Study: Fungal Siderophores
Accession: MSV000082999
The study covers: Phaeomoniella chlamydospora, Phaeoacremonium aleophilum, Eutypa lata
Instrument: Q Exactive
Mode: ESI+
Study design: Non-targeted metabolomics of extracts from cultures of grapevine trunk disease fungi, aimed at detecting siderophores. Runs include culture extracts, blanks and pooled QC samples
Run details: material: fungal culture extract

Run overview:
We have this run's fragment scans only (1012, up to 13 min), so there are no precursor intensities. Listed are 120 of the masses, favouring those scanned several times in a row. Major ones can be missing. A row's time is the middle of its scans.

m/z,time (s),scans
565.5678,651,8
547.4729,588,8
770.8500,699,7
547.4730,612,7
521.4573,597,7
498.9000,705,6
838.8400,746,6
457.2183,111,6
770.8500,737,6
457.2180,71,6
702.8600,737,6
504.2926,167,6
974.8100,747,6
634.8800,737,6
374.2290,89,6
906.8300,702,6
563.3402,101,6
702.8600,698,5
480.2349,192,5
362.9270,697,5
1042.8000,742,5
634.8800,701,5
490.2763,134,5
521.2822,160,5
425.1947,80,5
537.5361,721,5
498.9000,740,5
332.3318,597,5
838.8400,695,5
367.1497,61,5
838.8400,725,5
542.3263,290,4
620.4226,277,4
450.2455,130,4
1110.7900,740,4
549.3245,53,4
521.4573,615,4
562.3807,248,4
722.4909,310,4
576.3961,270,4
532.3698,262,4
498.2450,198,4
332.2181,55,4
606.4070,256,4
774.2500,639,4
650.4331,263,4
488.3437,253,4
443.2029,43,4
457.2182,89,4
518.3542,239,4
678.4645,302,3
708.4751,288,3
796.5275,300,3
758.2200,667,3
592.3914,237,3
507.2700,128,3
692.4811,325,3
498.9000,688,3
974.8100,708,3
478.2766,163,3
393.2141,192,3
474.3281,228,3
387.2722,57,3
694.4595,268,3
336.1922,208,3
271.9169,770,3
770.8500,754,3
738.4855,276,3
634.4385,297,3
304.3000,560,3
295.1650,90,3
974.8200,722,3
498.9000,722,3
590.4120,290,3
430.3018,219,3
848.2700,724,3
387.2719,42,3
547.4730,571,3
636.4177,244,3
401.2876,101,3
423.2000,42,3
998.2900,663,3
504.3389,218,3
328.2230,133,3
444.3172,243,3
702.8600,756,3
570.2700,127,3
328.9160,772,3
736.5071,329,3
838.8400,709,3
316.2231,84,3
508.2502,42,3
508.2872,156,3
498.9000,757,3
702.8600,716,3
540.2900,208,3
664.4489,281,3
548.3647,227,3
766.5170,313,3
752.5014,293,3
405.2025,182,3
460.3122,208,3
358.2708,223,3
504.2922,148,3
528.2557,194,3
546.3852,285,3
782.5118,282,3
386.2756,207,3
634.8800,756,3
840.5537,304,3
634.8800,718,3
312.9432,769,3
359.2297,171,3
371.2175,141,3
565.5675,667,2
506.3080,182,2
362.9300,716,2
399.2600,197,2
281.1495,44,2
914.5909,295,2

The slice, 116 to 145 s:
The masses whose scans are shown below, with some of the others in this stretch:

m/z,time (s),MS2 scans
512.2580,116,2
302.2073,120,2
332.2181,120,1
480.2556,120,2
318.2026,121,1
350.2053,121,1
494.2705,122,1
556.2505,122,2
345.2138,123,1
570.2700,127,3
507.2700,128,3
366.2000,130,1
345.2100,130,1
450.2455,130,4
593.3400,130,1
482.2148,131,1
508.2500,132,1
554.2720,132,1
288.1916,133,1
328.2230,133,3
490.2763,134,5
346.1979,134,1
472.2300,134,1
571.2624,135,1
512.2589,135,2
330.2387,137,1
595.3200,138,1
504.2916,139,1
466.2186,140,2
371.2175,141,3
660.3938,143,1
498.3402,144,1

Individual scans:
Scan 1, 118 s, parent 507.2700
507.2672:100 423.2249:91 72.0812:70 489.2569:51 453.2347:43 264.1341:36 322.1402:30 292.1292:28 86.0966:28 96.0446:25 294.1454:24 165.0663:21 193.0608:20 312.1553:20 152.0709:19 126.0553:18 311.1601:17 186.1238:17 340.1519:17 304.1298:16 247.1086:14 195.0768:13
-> Small ions: 152.0709 C8H10NO2+, 126.0553 C6H8NO2+, 96.0446 C5H6NO+, 86.0966 C5H12N+, 72.0812 C4H10N+. Commonly read as 86.0966 (leucine or isoleucine immonium), though other structures fit. No confident formula. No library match.

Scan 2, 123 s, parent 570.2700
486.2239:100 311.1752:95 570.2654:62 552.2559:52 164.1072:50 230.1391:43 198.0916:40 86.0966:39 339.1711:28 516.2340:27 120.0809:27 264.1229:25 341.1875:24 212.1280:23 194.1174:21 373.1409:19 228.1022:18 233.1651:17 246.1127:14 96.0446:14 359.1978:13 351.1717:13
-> Small ions: 164.1072 C10H14NO+, 120.0809 C8H10N+, 96.0446 C5H6NO+, 86.0966 C5H12N+. Commonly read as 120.0809 (phenylalanine immonium), 86.0966 (leucine or isoleucine immonium), though other structures fit. No confident formula. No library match.

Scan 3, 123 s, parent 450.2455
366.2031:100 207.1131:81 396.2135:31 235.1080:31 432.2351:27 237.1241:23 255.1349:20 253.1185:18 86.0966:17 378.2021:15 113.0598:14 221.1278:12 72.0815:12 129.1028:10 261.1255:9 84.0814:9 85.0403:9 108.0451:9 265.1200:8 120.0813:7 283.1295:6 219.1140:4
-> Precursor loses H2O to 432.2351, 3 H2O to 396.2135. Small ions: 129.1028 C6H13N2O+, 120.0813 C8H10N+, 113.0598 C6H9O2+, 108.0451 C6H6NO+, 86.0966 C5H12N+, 85.0403 C3H5N2O+, 84.0814 C5H10N+, 72.0815 C4H10N+. Commonly read as 86.0966 (leucine or isoleucine immonium), though other structures fit. No confident formula. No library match.

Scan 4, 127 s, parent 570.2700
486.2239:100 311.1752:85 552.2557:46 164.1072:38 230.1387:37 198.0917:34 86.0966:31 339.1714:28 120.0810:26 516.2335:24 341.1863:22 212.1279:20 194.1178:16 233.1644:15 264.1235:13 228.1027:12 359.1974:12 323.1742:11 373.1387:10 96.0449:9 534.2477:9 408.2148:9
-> Small ions: 164.1072 C10H14NO+, 120.0810 C8H10N+, 96.0449 C5H6NO+, 86.0966 C5H12N+. Commonly read as 120.0810 (phenylalanine immonium), 86.0966 (leucine or isoleucine immonium), though other structures fit. No confident formula. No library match.

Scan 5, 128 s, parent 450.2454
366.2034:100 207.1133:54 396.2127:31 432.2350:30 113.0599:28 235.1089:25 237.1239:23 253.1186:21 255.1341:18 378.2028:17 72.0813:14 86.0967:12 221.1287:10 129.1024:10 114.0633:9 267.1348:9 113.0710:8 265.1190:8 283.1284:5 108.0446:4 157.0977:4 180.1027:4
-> Precursor loses H2O to 432.2350, 3 H2O to 396.2127. Small ions: 129.1024 C6H13N2O+, 113.0710 C5H9N2O+, 113.0599 C6H9O2+, 86.0967 C5H12N+, 72.0813 C4H10N+. No confident formula. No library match.

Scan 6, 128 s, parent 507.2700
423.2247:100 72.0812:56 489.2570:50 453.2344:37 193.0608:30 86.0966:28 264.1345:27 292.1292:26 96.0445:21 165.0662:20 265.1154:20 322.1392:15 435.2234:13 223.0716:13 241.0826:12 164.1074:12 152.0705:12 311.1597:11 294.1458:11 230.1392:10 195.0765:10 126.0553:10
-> Small ions: 164.1074 C10H14NO+, 126.0553 C6H8NO2+, 96.0445 C5H6NO+, 86.0966 C5H12N+, 72.0812 C4H10N+. Commonly read as 86.0966 (leucine or isoleucine immonium), though other structures fit. Ranked ion formulas (unconfirmed): C24H40N2NaO8+, score 0.12. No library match.

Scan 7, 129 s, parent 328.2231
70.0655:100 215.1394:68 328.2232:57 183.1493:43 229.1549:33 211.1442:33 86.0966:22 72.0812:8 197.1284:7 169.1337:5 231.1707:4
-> Ion C16H30N3O4+, likely [M+H]+ of C16H29N3O4; structure open. Estimated probability 0.99.
Candidates for C16H29N3O4 [M+H]+, with the chance of each:
- Ile-Pro-Val, CCC(C)C(N)C(=O)N1CCCC1C(=O)NC(C(=O)O)C(C)C, p=0.28
- Leu-Pro-Val, CC(C)CC(N)C(=O)N1CCCC1C(=O)NC(C(=O)O)C(C)C, p=0.10
- CCC(C)C(NC(=O)C1CCCN1C(=O)C(N)C(C)C)C(=O)O, p=0.03
- none of these, p=0.59
Peaks:
- 70.0655 C4H8N+
- 72.0812 C4H10N+
- 86.0966 C5H12N+
- 169.1337 C9H17N2O+
- 183.1493 C10H19N2O+
- 197.1284 C10H17N2O2+
- 211.1442 C11H19N2O2+
- 215.1394 C10H19N2O3+
- 229.1549 C11H21N2O3+
- 328.2232 precursor

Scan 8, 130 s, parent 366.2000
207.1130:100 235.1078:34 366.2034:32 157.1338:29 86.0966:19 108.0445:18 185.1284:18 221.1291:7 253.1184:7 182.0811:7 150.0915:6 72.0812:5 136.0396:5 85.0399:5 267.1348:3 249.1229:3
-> Tentative composition C18H28N3O5+. Estimated probability 0.69.
Peaks:
- 72.0812 C4H10N+
- 85.0399 C3H5N2O+
- 86.0966 C5H12N+
- 108.0445 C6H6NO+
- 136.0396 C7H6NO2+
- 150.0915 C9H12NO+
- 157.1338 C8H17N2O+
- 182.0811 C9H12NO3+
- 185.1284 C9H17N2O2+
- 207.1130 C11H15N2O2+
- 221.1291 C12H17N2O2+
- 235.1078 C12H15N2O3+
- 253.1184 C12H17N2O4+
- 366.2034 precursor

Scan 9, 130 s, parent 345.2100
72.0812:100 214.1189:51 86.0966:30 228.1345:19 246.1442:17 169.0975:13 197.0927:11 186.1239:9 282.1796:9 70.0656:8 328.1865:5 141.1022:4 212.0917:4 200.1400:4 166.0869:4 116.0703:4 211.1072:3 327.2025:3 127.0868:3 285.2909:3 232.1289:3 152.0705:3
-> Small ions: 86.0966 C5H12N+, 72.0812 C4H10N+, 70.0656 C4H8N+. Commonly read as 86.0966 (leucine or isoleucine immonium), though other structures fit. No confident formula. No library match.

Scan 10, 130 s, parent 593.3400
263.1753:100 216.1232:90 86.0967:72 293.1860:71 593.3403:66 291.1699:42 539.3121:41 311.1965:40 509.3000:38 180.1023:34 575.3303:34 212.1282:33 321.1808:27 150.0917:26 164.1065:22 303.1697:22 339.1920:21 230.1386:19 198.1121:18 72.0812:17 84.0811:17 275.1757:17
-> Precursor loses H2O to 575.3303. Small ions: 150.0917 C9H12NO+, 86.0967 C5H12N+, 84.0811 C5H10N+, 72.0812 C4H10N+. Commonly read as 86.0967 (leucine or isoleucine immonium), 84.0811 (lysine or pipecolate immonium), though other structures fit. Ranked ion formulas (unconfirmed): C26H49N4O11+, score 0.21. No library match.

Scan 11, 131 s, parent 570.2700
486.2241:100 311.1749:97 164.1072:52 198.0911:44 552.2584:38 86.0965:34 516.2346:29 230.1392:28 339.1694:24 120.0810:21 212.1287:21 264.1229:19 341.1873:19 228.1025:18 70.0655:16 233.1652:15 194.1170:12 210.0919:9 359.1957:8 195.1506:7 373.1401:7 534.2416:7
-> Precursor loses H2O to 552.2584. Small ions: 164.1072 C10H14NO+, 120.0810 C8H10N+, 86.0965 C5H12N+, 70.0655 C4H8N+. Commonly read as 120.0810 (phenylalanine immonium), 86.0965 (leucine or isoleucine immonium), 70.0655 (proline immonium), though other structures fit. No confident formula. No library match.

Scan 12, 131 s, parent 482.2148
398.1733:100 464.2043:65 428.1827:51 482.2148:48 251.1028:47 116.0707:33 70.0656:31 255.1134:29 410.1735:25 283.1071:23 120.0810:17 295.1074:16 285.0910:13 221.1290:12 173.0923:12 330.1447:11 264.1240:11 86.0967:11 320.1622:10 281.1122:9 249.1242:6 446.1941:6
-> Precursor loses H2O to 464.2043, 3 H2O to 428.1827. Small ions: 173.0923 C7H13N2O3+, 120.0810 C8H10N+, 116.0707 C5H10NO2+, 86.0967 C5H12N+, 70.0656 C4H8N+. Commonly read as 120.0810 (phenylalanine immonium), 70.0656 (proline immonium), though other structures fit. Ranked ion formulas (unconfirmed): C23H36N3O4S2+, score 0.11. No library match.

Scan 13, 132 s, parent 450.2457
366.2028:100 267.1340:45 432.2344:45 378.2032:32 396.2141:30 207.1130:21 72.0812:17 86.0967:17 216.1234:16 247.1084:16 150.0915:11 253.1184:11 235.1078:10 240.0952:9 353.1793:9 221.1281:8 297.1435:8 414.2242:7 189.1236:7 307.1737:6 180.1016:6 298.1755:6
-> Precursor loses H2O to 432.2344, 3 H2O to 396.2141. Small ions: 150.0915 C9H12NO+, 86.0967 C5H12N+, 72.0812 C4H10N+. Commonly read as 86.0967 (leucine or isoleucine immonium), though other structures fit. Ranked ion formulas (unconfirmed): C19H36N3O9+, score 0.33. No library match.

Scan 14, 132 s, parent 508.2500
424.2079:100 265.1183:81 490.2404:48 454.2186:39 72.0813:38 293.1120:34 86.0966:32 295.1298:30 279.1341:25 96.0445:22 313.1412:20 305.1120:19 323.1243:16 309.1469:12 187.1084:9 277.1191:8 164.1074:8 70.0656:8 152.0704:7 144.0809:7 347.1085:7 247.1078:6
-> Precursor loses H2O to 490.2404, 3 H2O to 454.2186. Small ions: 164.1074 C10H14NO+, 144.0809 C10H10N+, 96.0445 C5H6NO+, 86.0966 C5H12N+, 72.0813 C4H10N+, 70.0656 C4H8N+. Commonly read as 86.0966 (leucine or isoleucine immonium), though other structures fit. No confident formula. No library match.

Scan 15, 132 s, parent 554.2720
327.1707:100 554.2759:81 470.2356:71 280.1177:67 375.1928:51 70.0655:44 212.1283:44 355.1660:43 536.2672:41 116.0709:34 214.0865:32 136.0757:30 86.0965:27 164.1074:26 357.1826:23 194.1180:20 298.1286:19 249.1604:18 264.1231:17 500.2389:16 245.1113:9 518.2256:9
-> Precursor loses 3 H2O to 500.2389. Small ions: 164.1074 C10H14NO+, 136.0757 C8H10NO+, 116.0709 C5H10NO2+, 86.0965 C5H12N+, 70.0655 C4H8N+. Commonly read as 136.0757 (tyrosine immonium), 86.0965 (leucine or isoleucine immonium), 70.0655 (proline immonium), though other structures fit. No confident formula. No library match.

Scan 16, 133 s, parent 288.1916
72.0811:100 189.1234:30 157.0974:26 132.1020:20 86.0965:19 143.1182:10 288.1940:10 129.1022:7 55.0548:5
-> Ion C13H26N3O4+, likely [M+H]+ of C13H25N3O4; structure open. Estimated probability 1.00. Class: Polypeptides.
Candidates for C13H25N3O4 [M+H]+, with the chance of each:
- Val-Gly-Ile, CCC(C)C(NC(=O)CNC(=O)C(N)C(C)C)C(=O)O, p=0.36
- Val-Gly-Leu, CC(C)CC(NC(=O)CNC(=O)C(N)C(C)C)C(=O)O, p=0.09
- none of these, p=0.55
Peaks:
- 55.0548 C4H7+
- 72.0811 C4H10N+
- 86.0965 C5H12N+
- 129.1022 C6H13N2O+
- 132.1020 C6H14NO2+
- 143.1182 C7H15N2O+
- 157.0974 C7H13N2O2+
- 189.1234 C8H17N2O3+
- 288.1940 precursor

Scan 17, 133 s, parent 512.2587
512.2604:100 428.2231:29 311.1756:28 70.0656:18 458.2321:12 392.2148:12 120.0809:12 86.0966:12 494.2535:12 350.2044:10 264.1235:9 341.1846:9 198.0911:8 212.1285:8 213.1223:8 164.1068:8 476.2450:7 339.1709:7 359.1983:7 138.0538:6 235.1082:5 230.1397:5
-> Ion C22H39N3NaO9+, likely [M+Na]+ of C22H39N3O9; structure open. Estimated probability 0.77. Class: Carboxylic acids and derivatives. A better scan would help confirm this.
Peaks:
- 70.0656 C4H8N+
- 86.0966 C5H12N+
- 120.0809 C8H10N+
- 138.0538 C5H9NNaO2+
- 164.1068 C10H14NO+
- 198.0911 C13H12NO+
- 212.1285 C11H18NO3+
- 213.1223 C8H18N2NaO3+
- 230.1397 C11H20NO4+
- 235.1082 C12H15N2O3+
- 264.1235 C14H18NO4+
- 311.1756 C19H23N2O2+
- 339.1709 C20H23N2O3+
- 341.1846 C17H27NO6+•
- 350.2044 C16H29N3NaO4+
- 359.1983 C20H27N2O4+
- 392.2148 C18H31N3NaO5+
- 512.2604 precursor

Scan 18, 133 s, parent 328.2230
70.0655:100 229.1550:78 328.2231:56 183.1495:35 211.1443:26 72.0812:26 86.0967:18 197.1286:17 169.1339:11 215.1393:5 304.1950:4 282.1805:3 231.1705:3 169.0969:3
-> Tentatively Diprotin B, CC(C)CC(NC(=O)C1CCCN1C(=O)C(N)C(C)C)C(=O)O or a related isomer (C16H29N3O4, [M+H]+). Estimated probability 0.52. Class: Carboxylic acids and derivatives.
Candidates for C16H29N3O4 [M+H]+, with the chance of each:
- Diprotin B, CC(C)CC(NC(=O)C1CCCN1C(=O)C(N)C(C)C)C(=O)O, p=0.30
- CCC(C)C(NC(=O)C1CCCN1C(=O)C(N)C(C)C)C(=O)O, p=0.11
- none of these, p=0.59
Peaks:
- 70.0655 C4H8N+
- 72.0812 C4H10N+
- 86.0967 C5H12N+
- 169.1339 C9H17N2O+
- 183.1495 C10H19N2O+
- 197.1286 C10H17N2O2+
- 211.1443 C11H19N2O2+
- 215.1393 C10H19N2O3+
- 229.1550 C11H21N2O3+
- 328.2231 precursor

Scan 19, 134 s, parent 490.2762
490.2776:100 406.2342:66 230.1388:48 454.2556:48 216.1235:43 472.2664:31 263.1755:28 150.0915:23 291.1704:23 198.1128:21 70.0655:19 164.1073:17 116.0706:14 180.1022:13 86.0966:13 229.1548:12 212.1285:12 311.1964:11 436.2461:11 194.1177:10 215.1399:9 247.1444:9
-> Appears at about the same time as scan 17, and together they fit one molecule, C22H39N3O9, as [M+Na]+ there and [M+H]+ here. The ion is then C22H40N3O9+.
Peaks:
- 70.0655 C4H8N+
- 86.0966 C5H12N+
- 116.0706 C5H10NO2+
- 150.0915 C9H12NO+
- 164.1073 C10H14NO+
- 180.1022 C10H14NO2+
- 194.1177 C11H16NO2+
- 198.1128 C10H16NO3+
- 212.1285 C11H18NO3+
- 215.1399 C10H19N2O3+
- 216.1235 C10H18NO4+
- 229.1548 C11H21N2O3+
- 230.1388 C11H20NO4+
- 247.1444 C14H19N2O2+
- 263.1755 C15H23N2O2+
- 311.1964 C16H27N2O4+
- 406.2342 C21H32N3O5+
- 436.2461 C22H34N3O6+
- 454.2556 C22H36N3O7+
- 472.2664 C22H38N3O8+
- 490.2776 precursor

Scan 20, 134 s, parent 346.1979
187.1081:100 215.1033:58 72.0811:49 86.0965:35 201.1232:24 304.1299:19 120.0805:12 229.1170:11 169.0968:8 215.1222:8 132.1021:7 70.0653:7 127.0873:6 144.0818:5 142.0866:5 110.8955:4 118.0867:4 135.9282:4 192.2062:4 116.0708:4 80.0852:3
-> Ion C15H28N3O6+, likely [M+H]+ of C15H27N3O6; structure open. Estimated probability 0.96. Class: Polypeptides.
Candidates for C15H27N3O6 [M+H]+, with the chance of each:
- Val-Asp-Ile, CCC(C)C(NC(=O)C(CC(=O)O)NC(=O)C(N)C(C)C)C(=O)O, p=0.09
- Val-Asp-Leu, CC(C)CC(NC(=O)C(CC(=O)O)NC(=O)C(N)C(C)C)C(=O)O, p=0.07
- none of these, p=0.84
Peaks:
- 70.0653 C4H8N+
- 72.0811 C4H10N+
- 86.0965 C5H12N+
- 118.0867 C5H12NO2+
- 120.0805 C8H10N+
- 127.0873 C6H11N2O+
- 132.1021 C6H14NO2+
- 142.0866 C7H12NO2+
- 144.0818 C10H10N+
- 169.0968 C8H13N2O2+
- 187.1081 C8H15N2O3+
- 201.1232 C9H17N2O3+
- 215.1033 C9H15N2O4+

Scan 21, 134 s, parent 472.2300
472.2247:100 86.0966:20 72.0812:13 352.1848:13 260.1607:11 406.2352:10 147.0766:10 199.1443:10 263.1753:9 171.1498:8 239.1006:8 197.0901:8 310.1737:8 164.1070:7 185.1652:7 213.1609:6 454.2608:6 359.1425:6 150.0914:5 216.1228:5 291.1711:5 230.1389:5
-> Small ions: 171.1498 C9H19N2O+, 164.1070 C10H14NO+, 150.0914 C9H12NO+, 147.0766 C5H11N2O3+, 86.0966 C5H12N+, 72.0812 C4H10N+. Commonly read as 86.0966 (leucine or isoleucine immonium), though other structures fit. No confident formula. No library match.

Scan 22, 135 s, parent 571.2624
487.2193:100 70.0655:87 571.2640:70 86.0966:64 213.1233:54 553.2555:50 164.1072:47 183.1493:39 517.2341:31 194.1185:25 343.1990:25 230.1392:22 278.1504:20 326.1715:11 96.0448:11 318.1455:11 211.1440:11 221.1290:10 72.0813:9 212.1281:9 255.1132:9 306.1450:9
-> Small ions: 164.1072 C10H14NO+, 96.0448 C5H6NO+, 86.0966 C5H12N+, 72.0813 C4H10N+, 70.0655 C4H8N+. Commonly read as 86.0966 (leucine or isoleucine immonium), 70.0655 (proline immonium), though other structures fit. Ranked ion formulas (unconfirmed): C25H39N4O11+, score 0.44. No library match.

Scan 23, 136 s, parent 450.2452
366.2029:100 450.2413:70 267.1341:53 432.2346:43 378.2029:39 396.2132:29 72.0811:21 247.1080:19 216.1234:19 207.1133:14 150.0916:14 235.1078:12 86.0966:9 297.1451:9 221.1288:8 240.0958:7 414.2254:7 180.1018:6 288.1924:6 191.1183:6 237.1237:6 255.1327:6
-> Precursor loses H2O to 432.2346, 3 H2O to 396.2132. Small ions: 150.0916 C9H12NO+, 86.0966 C5H12N+, 72.0811 C4H10N+. No confident formula. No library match.

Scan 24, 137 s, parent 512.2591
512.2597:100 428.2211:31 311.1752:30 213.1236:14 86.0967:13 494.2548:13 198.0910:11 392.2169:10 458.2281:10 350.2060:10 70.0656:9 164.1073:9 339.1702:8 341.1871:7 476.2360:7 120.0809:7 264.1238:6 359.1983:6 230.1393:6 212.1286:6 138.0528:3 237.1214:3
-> Tentative composition C22H39N3NaO9+. A better scan would help confirm this. Estimated probability 0.59.
Peaks:
- 70.0656 C4H8N+
- 86.0967 C5H12N+
- 120.0809 C8H10N+
- 138.0528 C5H9NNaO2+
- 164.1073 C10H14NO+
- 198.0910 C13H12NO+
- 212.1286 C11H18NO3+
- 213.1236 C10H17N2O3+
- 230.1393 C11H20NO4+
- 237.1214 C10H18N2NaO3+
- 264.1238 C14H18NO4+
- 311.1752 C19H23N2O2+
- 339.1702 C20H23N2O3+
- 341.1871 C20H25N2O3+
- 350.2060 C16H29N3NaO4+
- 359.1983 C20H27N2O4+
- 392.2169 C18H31N3NaO5+
- 512.2597 precursor

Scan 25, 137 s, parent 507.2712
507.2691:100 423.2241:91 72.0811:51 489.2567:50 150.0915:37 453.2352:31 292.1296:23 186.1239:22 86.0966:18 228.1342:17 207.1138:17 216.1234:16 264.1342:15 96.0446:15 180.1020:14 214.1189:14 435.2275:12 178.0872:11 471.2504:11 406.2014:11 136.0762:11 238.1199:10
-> Precursor loses 2 H2O to 471.2504. Small ions: 150.0915 C9H12NO+, 136.0762 C8H10NO+, 96.0446 C5H6NO+, 86.0966 C5H12N+, 72.0811 C4H10N+. Commonly read as 86.0966 (leucine or isoleucine immonium), though other structures fit. No confident formula. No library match.

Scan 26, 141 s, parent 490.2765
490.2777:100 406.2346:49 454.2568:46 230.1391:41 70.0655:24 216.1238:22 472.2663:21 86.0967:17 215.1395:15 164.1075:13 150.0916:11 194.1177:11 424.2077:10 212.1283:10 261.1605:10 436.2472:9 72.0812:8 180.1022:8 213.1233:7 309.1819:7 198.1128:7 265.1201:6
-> Appears at about the same time as scan 17, and the two masses fit one molecule, C22H39N3O9, as [M+Na]+ there and [M+H]+ here. The ion is then C22H40N3O9+.
Peaks:
- 70.0655 C4H8N+
- 72.0812 C4H10N+
- 86.0967 C5H12N+
- 150.0916 C9H12NO+
- 164.1075 C10H14NO+
- 180.1022 C10H14NO2+
- 194.1177 C11H16NO2+
- 198.1128 C10H16NO3+
- 212.1283 C11H18NO3+
- 213.1233 C10H17N2O3+
- 215.1395 C10H19N2O3+
- 216.1238 C10H18NO4+
- 230.1391 C11H20NO4+
- 261.1605 C15H21N2O2+
- 309.1819 C16H25N2O4+
- 406.2346 C21H32N3O5+
- 424.2077 C20H30N3O7+
- 454.2568 C22H36N3O7+
- 472.2663 C22H38N3O8+
- 490.2777 precursor

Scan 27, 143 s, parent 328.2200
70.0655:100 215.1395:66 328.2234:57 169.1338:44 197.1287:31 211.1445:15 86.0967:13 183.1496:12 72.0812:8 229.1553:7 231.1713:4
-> Small ions: 86.0967 C5H12N+, 72.0812 C4H10N+, 70.0655 C4H8N+. Commonly read as 70.0655 (proline immonium), though other structures fit. No confident formula. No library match.

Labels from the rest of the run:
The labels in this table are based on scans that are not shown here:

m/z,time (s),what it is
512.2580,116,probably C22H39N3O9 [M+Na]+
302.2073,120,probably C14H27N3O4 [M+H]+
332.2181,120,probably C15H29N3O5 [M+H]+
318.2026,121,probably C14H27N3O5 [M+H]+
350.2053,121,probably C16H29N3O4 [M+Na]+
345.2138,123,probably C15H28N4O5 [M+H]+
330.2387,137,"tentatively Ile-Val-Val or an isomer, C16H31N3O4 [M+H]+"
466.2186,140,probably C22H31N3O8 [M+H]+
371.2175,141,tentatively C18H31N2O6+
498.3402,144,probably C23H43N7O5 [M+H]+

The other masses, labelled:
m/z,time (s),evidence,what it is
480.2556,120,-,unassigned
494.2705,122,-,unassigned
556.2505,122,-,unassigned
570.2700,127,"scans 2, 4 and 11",unassigned
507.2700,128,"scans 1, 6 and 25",unassigned
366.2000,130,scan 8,tentatively C18H28N3O5+
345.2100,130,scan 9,unassigned
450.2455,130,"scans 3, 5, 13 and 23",unassigned
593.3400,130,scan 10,unassigned
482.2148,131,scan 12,unassigned
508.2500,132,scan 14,unassigned
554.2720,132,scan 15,unassigned
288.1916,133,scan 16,probably C13H25N3O4 [M+H]+
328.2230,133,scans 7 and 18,"tentatively Diprotin B or an isomer, C16H29N3O4 [M+H]+"
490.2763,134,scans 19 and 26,probably C22H39N3O9 [M+H]+
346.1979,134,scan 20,probably C15H27N3O6 [M+H]+
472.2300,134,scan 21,unassigned
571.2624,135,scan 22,unassigned
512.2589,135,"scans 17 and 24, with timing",probably [M+Na]+ of the molecule that gives 490.2763 (C22H39N3O9)
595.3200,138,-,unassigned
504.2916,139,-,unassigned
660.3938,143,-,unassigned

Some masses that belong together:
- At 134 s, 2 masses probably come from one molecule, C22H39N3O9: 490.2763 [M+H]+ and 512.2589 [M+Na]+.